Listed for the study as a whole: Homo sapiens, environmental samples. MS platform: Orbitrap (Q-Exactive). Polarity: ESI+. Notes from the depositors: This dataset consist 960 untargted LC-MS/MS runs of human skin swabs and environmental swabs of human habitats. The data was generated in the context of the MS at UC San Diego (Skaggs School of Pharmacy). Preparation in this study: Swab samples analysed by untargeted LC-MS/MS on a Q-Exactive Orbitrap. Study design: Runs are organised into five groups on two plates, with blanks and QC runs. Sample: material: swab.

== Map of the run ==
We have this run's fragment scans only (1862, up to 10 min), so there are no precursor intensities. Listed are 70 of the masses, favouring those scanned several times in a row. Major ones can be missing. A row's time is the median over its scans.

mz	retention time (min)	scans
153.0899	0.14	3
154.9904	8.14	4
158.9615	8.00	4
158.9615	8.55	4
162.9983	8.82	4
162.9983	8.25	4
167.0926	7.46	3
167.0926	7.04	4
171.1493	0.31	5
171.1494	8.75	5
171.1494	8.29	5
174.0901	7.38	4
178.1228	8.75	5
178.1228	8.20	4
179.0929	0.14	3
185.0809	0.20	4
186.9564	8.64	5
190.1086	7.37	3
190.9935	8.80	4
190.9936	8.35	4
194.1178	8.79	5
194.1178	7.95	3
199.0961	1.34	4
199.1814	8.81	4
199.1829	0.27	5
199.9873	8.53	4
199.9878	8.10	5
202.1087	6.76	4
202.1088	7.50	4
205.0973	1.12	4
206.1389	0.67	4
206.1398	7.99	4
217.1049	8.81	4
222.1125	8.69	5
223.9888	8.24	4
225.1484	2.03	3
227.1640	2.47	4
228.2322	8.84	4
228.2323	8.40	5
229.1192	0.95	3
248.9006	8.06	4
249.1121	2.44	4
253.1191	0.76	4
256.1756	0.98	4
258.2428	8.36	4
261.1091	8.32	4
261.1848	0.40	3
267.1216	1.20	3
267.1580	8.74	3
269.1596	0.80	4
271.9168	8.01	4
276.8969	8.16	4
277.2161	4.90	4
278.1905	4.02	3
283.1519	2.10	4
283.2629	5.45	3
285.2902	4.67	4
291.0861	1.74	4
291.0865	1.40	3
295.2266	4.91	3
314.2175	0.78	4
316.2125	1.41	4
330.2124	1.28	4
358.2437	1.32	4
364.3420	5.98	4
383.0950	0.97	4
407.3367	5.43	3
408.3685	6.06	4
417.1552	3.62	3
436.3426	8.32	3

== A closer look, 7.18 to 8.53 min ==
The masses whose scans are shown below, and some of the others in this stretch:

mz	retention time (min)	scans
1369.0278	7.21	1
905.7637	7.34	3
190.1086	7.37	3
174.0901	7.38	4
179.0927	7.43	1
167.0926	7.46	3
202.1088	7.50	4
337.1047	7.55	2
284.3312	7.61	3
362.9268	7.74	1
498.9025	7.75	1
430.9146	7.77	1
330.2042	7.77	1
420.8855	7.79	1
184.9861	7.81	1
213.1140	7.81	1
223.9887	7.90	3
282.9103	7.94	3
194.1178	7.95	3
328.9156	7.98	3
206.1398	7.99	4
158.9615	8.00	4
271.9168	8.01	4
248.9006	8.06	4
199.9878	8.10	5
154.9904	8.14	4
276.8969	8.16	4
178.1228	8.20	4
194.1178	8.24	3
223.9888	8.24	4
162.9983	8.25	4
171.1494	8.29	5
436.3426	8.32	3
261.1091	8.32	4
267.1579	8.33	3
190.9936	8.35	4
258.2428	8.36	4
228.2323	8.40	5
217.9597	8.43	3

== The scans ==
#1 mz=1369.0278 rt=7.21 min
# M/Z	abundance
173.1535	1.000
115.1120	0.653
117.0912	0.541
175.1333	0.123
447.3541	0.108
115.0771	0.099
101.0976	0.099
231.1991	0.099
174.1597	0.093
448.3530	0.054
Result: Low-mass fragments fit 117.0912 C6H13O2+, 115.1120 C7H15O+.

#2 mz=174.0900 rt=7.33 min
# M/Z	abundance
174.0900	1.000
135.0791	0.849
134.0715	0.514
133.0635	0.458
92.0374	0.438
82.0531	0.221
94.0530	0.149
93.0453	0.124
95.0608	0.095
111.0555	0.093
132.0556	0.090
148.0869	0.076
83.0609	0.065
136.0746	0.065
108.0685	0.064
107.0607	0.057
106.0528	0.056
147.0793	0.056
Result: Low-mass fragments fit 134.0715 C7H8N3+, 132.0556 C7H6N3+, 107.0607 C6H7N2+.

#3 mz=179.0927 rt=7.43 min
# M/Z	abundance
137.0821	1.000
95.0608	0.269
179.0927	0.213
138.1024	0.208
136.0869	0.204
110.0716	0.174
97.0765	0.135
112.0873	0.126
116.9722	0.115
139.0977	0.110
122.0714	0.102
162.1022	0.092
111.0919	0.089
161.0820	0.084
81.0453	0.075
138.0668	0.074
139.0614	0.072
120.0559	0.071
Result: C8H11N4O+; most likely C8H10N4O as [M+H]+. No structure assigned.
Assigned peaks:
81.0453: C4H5N2+ loss of C4H6N2O
95.0608: C5H7N2+ loss of C3H4N2O
97.0765: C5H9N2+ loss of C3H2N2O
110.0716: C5H8N3+ loss of C3H3NO
111.0919: C6H11N2+ loss of C2N2O
112.0873: C5H10N3+ loss of C3HNO
120.0559: C6H6N3+ loss of C2H5NO
122.0714: C6H8N3+ loss of C2H3NO
136.0869: C7H10N3+ loss of HNCO
137.0821: C6H9N4+ loss of C2H2O
138.0668: C6H8N3O+ loss of C2H3N
139.0614: C5H7N4O+ loss of C3H4
161.0820: C8H9N4+ loss of H2O
179.0927: C8H11N4O+ (precursor)

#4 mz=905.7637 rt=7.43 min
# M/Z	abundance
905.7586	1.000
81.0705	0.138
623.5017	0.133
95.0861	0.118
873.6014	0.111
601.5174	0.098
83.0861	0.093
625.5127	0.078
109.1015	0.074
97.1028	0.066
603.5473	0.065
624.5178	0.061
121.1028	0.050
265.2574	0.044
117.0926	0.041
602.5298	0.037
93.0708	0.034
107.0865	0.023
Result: Ion formula probably C59H101O6+.
Assigned peaks:
81.0705: C6H9+
83.0861: C6H11+
93.0708: C7H9+
95.0861: C7H11+
107.0865: C8H11+
109.1015: C8H13+
601.5174: C39H69O4+
602.5298: C39H70O4+•
623.5017: C41H67O4+
905.7586: C59H101O6+ (precursor)

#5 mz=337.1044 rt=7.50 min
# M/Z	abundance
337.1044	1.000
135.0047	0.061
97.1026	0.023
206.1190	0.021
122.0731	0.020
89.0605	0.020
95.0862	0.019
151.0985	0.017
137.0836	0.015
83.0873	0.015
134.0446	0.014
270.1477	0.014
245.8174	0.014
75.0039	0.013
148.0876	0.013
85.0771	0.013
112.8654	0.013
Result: The ion is C18H18NaO5+. This scan alone may not settle the call.

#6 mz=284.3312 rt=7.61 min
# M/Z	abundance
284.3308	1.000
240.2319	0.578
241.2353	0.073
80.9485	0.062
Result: The ion is C19H42N+. This scan alone may not settle the call.

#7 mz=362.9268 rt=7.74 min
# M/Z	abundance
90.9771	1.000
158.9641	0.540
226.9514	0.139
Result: Likely salt cluster ion.

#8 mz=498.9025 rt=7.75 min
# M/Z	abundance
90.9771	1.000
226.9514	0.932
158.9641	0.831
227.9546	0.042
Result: Likely salt cluster ion.

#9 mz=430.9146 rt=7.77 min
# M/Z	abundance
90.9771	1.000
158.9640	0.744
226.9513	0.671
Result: Likely salt cluster ion.

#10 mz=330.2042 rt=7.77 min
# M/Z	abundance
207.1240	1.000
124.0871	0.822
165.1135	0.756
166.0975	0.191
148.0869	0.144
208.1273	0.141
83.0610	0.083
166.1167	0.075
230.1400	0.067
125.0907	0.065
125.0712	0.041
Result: Low-mass fragments fit 166.0975 C8H12N3O+, 165.1135 C8H13N4+, 124.0871 C6H10N3+, 83.0610 C4H7N2+.

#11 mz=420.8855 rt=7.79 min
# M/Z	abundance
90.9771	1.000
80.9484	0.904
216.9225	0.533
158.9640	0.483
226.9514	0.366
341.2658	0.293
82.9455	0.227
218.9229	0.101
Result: Likely inorganic or metal-containing ion.

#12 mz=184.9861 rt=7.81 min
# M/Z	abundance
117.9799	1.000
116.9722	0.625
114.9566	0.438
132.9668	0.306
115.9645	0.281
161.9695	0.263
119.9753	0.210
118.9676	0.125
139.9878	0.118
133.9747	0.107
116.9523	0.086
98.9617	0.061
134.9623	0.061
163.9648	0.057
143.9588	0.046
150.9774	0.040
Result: Likely inorganic or metal-containing ion.

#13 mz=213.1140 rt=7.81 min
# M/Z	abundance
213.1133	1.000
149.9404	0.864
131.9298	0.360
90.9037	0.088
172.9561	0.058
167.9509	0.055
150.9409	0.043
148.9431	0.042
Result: Likely inorganic or metal-containing ion.

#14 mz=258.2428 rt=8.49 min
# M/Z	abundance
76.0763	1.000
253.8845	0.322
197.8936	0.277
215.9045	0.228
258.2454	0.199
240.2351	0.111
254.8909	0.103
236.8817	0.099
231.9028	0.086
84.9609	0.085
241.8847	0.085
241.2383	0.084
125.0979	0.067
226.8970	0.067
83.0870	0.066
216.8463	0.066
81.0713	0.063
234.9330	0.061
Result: C15H32NO2+; most likely C15H31NO2 as [M+H]+. No structure assigned.

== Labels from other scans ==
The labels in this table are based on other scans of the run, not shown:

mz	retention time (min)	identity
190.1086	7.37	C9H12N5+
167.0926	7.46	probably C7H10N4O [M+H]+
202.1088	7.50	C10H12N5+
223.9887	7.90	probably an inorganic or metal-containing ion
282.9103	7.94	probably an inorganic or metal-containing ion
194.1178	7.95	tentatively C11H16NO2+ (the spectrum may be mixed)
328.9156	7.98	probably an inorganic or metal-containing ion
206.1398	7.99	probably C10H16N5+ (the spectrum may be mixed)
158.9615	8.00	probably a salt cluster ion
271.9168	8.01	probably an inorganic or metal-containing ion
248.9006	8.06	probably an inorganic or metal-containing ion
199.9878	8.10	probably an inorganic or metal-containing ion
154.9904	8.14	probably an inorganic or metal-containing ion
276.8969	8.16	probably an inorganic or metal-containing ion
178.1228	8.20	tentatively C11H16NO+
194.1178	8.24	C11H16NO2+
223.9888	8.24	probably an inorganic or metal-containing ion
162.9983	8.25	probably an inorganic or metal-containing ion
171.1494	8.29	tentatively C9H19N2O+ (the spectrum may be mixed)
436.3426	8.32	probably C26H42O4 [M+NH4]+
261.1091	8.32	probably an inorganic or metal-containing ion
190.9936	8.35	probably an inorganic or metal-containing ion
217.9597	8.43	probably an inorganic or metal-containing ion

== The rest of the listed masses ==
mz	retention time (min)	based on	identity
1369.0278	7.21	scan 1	unlabelled
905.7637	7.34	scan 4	tentatively C59H101O6+
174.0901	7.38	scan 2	unlabelled
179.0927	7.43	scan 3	probably C8H10N4O [M+H]+
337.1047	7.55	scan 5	probably C18H18NaO5+
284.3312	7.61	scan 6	probably C19H42N+
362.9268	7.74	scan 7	probably a salt cluster ion
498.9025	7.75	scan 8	probably a salt cluster ion
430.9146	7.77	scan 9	probably a salt cluster ion
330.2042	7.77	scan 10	unlabelled
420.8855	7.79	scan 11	probably an inorganic or metal-containing ion
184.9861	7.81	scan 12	probably an inorganic or metal-containing ion
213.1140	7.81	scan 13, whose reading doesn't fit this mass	unlabelled
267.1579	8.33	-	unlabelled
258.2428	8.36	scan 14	probably C15H31NO2 [M+H]+
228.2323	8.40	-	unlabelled